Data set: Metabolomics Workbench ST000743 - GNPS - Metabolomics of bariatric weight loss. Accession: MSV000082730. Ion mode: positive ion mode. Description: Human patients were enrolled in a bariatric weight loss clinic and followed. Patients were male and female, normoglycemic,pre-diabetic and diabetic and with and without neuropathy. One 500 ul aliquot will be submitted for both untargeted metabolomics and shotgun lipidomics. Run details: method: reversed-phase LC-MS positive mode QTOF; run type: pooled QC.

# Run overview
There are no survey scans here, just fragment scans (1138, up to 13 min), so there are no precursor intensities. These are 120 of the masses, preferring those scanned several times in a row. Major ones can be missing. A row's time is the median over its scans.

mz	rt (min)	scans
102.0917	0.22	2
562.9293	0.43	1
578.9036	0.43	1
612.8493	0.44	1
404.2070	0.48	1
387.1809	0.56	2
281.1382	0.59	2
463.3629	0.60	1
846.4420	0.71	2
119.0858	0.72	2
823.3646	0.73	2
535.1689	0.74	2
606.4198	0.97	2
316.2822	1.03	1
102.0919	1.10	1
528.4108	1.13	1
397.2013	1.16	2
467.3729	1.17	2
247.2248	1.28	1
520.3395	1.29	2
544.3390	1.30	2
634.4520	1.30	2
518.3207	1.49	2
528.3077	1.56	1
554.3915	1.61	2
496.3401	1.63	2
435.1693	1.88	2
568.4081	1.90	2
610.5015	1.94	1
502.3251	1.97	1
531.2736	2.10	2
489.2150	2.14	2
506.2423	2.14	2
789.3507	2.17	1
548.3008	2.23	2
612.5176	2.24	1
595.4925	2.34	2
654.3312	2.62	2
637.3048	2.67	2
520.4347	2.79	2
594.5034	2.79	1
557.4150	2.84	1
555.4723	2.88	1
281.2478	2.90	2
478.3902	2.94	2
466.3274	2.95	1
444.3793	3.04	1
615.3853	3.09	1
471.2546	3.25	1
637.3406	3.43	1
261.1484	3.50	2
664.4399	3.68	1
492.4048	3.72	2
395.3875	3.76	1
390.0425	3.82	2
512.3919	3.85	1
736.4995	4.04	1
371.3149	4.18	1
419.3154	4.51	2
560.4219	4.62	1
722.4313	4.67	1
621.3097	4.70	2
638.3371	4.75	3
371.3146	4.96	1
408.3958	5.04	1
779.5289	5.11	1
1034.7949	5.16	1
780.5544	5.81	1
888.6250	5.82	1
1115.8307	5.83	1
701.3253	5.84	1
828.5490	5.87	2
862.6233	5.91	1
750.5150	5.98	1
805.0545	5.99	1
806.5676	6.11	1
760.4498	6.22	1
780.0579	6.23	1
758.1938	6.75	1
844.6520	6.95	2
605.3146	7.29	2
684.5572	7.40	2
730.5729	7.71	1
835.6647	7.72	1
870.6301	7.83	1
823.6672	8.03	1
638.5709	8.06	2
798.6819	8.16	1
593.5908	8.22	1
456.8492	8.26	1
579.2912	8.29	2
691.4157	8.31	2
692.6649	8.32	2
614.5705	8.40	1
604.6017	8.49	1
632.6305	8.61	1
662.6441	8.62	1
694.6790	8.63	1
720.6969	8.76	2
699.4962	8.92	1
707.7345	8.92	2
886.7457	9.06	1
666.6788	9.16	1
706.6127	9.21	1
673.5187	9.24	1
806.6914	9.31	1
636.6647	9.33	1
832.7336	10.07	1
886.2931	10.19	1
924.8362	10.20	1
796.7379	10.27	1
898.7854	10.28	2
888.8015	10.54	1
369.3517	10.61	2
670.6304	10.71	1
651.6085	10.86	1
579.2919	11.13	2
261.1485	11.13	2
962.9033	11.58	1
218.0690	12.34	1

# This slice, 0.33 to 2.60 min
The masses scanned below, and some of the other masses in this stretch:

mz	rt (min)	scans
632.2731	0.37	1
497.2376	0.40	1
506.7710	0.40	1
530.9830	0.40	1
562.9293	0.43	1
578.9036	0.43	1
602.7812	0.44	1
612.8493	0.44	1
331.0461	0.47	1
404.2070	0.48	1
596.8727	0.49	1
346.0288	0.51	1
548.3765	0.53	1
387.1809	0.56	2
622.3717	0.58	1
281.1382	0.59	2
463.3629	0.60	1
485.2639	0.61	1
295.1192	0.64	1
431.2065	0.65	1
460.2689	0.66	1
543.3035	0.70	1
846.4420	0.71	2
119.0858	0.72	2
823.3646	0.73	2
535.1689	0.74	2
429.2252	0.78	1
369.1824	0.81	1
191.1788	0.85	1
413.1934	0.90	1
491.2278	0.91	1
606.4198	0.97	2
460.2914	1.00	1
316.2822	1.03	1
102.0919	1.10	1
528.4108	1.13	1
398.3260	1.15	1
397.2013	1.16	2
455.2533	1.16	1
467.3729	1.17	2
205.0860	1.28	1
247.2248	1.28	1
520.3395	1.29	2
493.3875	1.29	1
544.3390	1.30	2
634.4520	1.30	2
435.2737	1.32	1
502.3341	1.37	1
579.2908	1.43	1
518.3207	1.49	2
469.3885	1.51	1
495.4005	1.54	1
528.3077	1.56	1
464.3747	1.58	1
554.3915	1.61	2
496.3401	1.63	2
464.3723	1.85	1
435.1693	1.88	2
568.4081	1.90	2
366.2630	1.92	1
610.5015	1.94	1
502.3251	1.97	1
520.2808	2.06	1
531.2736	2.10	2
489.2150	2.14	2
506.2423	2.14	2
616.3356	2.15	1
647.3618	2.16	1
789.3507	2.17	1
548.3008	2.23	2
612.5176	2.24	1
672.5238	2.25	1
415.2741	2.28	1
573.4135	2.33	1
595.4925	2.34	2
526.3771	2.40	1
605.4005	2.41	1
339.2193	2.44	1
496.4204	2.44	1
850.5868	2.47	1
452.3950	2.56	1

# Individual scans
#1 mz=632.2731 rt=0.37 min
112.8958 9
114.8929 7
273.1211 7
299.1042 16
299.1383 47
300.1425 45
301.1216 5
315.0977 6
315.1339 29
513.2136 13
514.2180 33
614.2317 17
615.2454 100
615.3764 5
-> Mass differences fit NH3 to 615.2454. Candidate ion formulas, none certain: C36H39N3NaO6+, score 0.10. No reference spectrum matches.

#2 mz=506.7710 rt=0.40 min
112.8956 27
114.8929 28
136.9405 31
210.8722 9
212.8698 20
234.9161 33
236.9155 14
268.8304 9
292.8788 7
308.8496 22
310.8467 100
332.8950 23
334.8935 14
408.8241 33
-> Reads as inorganic or metal-containing ion. (p = 0.65)

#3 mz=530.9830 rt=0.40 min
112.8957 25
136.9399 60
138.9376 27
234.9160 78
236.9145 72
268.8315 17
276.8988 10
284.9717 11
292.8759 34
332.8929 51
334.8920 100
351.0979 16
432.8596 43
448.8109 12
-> Reads as inorganic or metal-containing ion. (p = 0.80)

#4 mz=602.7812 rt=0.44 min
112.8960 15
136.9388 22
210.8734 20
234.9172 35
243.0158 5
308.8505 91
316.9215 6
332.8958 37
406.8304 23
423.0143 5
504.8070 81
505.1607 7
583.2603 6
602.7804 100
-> Reads as inorganic or metal-containing ion. (p = 0.80)

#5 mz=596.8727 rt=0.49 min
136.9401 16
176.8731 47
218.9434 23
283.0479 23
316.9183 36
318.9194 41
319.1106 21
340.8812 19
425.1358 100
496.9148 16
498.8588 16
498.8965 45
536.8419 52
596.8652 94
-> Reads as inorganic or metal-containing ion. A better scan would help confirm this. (p = 0.77)

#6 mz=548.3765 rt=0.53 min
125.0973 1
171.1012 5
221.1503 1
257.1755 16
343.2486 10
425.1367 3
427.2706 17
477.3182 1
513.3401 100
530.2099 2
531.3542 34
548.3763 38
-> Mass differences fit H2O + NH3 to 513.3401. Fragment formulas: 531.3542 C28H51O9+, 513.3401 C28H49O8+, 257.1755 C14H25O4+. Likely formula C28H50O9 ([M+NH4]+, ion C28H54NO9+). (p = 0.83)

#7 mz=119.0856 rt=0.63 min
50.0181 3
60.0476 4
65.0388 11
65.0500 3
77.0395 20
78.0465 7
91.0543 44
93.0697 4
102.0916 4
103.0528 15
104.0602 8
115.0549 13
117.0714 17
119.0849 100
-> Mass differences fit C2H4 to 91.0543, C3H6 to 77.0395. Ion formula C9H11+; adduct and structure open. May be an in-source fragment.

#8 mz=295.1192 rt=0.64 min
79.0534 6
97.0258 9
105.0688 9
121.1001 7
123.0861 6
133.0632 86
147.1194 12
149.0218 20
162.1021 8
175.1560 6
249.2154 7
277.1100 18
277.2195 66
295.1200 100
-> Fragments with one fitting formula: 162.1021 C9H12N3+, 121.1001 C9H13+, 105.0688 C8H9+, 79.0534 C6H7+. Formula: undetermined. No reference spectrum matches.

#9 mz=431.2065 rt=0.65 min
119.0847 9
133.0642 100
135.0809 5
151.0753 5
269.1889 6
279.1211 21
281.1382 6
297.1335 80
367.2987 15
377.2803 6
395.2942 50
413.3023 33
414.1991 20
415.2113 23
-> Likely formula C24H30O7 ([M+H]+, ion C24H31O7+). A better scan would help confirm this. (p = 0.86)

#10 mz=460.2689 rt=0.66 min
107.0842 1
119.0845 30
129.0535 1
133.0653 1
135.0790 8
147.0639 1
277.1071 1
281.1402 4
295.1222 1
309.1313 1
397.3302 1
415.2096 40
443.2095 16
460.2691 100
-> Mass differences fit C2H7N to 415.2096. Best ion formula, uncertain: C26H38NO6+. (p = 0.59)

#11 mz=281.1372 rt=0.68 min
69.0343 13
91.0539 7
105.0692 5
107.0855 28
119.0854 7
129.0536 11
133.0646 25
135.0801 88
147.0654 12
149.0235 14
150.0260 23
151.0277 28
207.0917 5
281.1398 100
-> Mass differences fit C6H10O4 to 135.0801. Assigned ions: 149.0235 C8H5O3+, 135.0801 C9H11O+, 133.0646 C9H9O+, 107.0855 C8H11+. Likely formula C15H20O5 ([M+H]+, ion C15H21O5+). (p = 0.75)

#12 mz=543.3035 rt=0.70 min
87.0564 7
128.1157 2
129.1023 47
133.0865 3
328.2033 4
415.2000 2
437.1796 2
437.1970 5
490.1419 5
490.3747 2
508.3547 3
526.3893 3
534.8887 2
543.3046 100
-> Fragments with one fitting formula: 133.0865 C6H13O3+, 129.1023 C6H13N2O+. Formula: undetermined. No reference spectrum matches.

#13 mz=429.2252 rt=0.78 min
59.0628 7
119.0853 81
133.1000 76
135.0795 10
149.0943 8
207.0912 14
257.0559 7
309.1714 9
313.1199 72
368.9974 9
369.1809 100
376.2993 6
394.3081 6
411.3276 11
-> Fragments with one fitting formula: 133.1000 C10H13+, 119.0853 C9H11+. Formula: undetermined. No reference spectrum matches.

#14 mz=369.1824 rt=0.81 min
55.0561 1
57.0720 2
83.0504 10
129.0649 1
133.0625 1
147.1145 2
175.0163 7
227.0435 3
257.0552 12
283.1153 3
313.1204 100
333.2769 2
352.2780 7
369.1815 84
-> Mass differences fit C4H8 to 313.1204. Best ion formula, uncertain: C21H25N2O4+. A better scan would help confirm this.

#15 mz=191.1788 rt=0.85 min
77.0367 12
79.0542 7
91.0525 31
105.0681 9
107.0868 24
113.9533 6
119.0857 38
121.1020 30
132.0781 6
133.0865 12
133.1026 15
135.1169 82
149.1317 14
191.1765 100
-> Mass differences fit C3H6 to 149.1317, C4H8 to 135.1169. Fragments with one fitting formula: 149.1317 C11H17+, 135.1169 C10H15+, 119.0857 C9H11+, 79.0542 C6H7+. Formula: undetermined. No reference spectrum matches.

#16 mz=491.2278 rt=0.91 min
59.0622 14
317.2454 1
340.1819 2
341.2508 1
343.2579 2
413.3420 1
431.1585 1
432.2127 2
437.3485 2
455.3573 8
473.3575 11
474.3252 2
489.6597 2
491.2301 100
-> Formula: undetermined. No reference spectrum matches.

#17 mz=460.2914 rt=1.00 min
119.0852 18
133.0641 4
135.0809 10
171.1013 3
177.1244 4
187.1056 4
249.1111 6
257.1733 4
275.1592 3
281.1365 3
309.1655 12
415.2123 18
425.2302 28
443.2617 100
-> Fragments with one fitting formula: 135.0809 C9H11O+, 119.0852 C9H11+. Formula: undetermined. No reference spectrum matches.

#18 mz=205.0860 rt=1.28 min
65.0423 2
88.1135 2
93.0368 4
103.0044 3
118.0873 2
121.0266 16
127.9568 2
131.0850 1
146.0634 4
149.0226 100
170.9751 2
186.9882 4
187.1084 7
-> Mass differences fit C4H8 to 149.0226. [M+H-H2O]+ of C12H14O4, probably Monobutyl phthalate, CCCCOC(=O)c1ccccc1C(=O)O. A better scan would help confirm this. (p = 0.74).
Chance of each structure for C12H14O4 [M+H-H2O]+: Monobutyl phthalate, CCCCOC(=O)c1ccccc1C(=O)O, p=0.74; none of these, p=0.26

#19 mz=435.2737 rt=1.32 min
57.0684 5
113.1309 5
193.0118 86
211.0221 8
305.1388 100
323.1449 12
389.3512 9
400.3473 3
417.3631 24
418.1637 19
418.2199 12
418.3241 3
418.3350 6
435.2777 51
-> Candidate ion formulas, none certain: C25H39O6+, score 0.18. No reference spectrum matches.

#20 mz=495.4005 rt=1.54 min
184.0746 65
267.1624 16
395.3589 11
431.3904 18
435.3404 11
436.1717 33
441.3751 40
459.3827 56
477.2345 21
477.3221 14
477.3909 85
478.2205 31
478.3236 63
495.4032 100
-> Mass differences fit H2O to 477.3909. Formula: undetermined. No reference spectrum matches.

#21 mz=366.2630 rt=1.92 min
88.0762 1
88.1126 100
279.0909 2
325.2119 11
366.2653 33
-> Best ion formula, uncertain: C21H36NO4+. (p = 0.85)

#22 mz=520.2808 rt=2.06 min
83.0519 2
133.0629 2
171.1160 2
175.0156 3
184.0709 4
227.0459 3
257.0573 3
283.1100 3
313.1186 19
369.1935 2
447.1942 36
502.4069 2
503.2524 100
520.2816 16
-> Mass differences fit NH3 to 503.2524. Candidate ion formulas, none certain: C25H43N3NaO5S+, score 0.15. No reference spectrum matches.

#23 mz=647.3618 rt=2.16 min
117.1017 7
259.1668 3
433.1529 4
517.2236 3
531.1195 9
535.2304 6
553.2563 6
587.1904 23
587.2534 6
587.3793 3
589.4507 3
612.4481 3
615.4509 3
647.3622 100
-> Fragments with one fitting formula: 117.1017 C5H13N2O+. Formula: undetermined. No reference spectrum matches.

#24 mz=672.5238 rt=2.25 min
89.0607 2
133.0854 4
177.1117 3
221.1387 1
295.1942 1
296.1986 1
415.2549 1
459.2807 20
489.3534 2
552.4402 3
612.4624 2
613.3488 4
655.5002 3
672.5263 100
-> Peaks explained: 459.2807 C20H43O11+, 177.1117 C8H17O4+, 133.0854 C6H13O3+. Likely formula C34H70O11 ([M+NH4]+, ion C34H74NO11+). (p = 0.86).
Chance of each structure for C34H70O11 [M+NH4]+: CCCCCCCCCCCCCCOCCOCCOCCOCCOCCOCCOCCOCCOCCOCCO, p=0.35; CCCCCCCCCCCCC(C)OCCOCCOCCOCCOCCOCCOCCOCCOCCOCCO (in silico), p=0.05; none of these, p=0.60

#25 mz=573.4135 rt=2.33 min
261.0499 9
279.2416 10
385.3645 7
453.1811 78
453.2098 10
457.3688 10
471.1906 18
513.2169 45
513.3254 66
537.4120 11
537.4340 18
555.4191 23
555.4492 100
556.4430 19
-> Mass differences fit HCl to 537.4340. Formula: undetermined. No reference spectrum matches.

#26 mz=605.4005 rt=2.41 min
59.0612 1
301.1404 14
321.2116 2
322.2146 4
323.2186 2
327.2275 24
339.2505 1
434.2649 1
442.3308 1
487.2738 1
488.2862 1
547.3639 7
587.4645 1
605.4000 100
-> Best ion formula, uncertain: C30H62KO9+. This ion alone may not settle the call. (p = 0.51)

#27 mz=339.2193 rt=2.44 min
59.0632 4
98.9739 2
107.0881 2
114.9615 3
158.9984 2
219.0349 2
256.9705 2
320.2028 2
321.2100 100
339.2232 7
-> Reads as metal adduct ion. (p = 0.65)

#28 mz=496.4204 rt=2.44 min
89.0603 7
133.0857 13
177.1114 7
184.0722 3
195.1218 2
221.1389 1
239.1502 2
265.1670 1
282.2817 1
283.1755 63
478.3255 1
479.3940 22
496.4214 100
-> Assigned product ions: 479.3940 C26H55O7+, 283.1755 C12H27O7+. Likely formula C26H54O7 ([M+NH4]+, ion C26H58NO7+). (p = 0.99)

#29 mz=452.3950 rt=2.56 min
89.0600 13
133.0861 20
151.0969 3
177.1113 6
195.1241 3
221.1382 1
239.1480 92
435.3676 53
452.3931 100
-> Fragments: 435.3676 C24H51O6+, 239.1480 C10H23O6+. Likely formula C24H50O6 ([M+NH4]+, ion C24H54NO6+). (p = 0.98).
Chance of each structure for C24H50O6 [M+NH4]+: CCCCCCCCCCCCCCOCCOCCOCCOCCOCCO, p=0.43; CCCCCCCCCCCCC(C)OCCOCCOCCOCCOCCO (in silico), p=0.05; none of these, p=0.52

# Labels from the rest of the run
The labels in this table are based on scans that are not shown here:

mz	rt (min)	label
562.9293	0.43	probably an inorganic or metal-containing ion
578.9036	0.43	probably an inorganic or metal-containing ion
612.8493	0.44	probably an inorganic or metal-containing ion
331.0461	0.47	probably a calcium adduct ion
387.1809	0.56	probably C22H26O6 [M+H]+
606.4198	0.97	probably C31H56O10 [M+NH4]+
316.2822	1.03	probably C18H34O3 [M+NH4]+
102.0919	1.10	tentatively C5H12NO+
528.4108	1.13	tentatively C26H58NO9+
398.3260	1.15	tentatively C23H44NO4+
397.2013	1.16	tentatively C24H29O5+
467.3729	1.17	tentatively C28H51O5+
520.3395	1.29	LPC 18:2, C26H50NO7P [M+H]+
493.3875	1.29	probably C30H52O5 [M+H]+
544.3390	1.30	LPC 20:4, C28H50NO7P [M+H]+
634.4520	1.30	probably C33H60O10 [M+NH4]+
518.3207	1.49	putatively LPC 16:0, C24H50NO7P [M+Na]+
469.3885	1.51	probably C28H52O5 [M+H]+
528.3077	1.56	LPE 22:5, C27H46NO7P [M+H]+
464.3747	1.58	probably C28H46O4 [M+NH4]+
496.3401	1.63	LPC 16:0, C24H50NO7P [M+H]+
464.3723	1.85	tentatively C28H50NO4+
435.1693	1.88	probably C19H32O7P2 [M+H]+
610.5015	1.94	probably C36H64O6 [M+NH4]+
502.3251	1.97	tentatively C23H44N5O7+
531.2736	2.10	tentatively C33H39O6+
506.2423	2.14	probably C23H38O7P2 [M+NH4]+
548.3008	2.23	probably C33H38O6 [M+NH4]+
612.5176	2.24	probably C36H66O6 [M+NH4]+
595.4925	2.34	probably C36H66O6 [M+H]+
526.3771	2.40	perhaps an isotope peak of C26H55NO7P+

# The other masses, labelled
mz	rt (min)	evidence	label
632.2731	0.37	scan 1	no label
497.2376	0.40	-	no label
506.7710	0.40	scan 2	probably an inorganic or metal-containing ion
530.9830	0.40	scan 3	probably an inorganic or metal-containing ion
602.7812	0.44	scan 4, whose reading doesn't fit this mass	no label
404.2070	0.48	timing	probably [M+NH4]+ of the molecule that gives 387.1809 (C22H26O6)
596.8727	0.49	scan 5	probably an inorganic or metal-containing ion
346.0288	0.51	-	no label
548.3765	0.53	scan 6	probably C28H50O9 [M+NH4]+
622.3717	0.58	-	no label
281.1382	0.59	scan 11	probably C15H20O5 [M+H]+
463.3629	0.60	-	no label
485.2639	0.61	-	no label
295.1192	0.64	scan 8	no label
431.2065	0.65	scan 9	probably C24H30O7 [M+H]+
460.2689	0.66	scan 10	tentatively C26H38NO6+
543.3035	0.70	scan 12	no label
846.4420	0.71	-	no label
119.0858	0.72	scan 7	probably C9H11+
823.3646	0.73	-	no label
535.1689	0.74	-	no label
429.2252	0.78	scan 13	no label
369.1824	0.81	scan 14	tentatively C21H25N2O4+
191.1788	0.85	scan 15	no label
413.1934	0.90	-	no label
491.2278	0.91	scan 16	no label
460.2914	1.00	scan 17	no label
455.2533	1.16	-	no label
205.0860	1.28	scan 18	likely Monobutyl phthalate, C12H14O4 [M+H-H2O]+, usually a lab contaminant
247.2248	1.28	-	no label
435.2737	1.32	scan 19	no label
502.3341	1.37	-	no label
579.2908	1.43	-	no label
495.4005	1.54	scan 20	no label
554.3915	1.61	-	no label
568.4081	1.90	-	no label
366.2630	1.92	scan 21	tentatively C21H36NO4+
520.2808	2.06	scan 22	no label
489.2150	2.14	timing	probably [M+H]+ of the molecule that gives 506.2423 (C23H38O7P2)
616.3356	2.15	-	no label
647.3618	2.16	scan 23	no label
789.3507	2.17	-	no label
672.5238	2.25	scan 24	probably C34H70O11 [M+NH4]+
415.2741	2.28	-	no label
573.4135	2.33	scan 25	no label
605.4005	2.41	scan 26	tentatively C30H62KO9+
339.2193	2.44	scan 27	probably a metal adduct ion
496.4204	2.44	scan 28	probably C26H54O7 [M+NH4]+, in a PEG-type series, so probably a contaminant
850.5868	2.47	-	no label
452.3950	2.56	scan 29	probably C24H50O6 [M+NH4]+, in a PEG-type series, so probably a contaminant

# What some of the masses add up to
- At 0.56 min, 2 masses probably come from one molecule, C22H26O6: 387.1809 [M+H]+ and 404.2070 [M+NH4]+.
- At 2.14 min, 2 masses probably come from one molecule, C23H38O7P2: 506.2423 [M+NH4]+ and 489.2150 [M+H]+.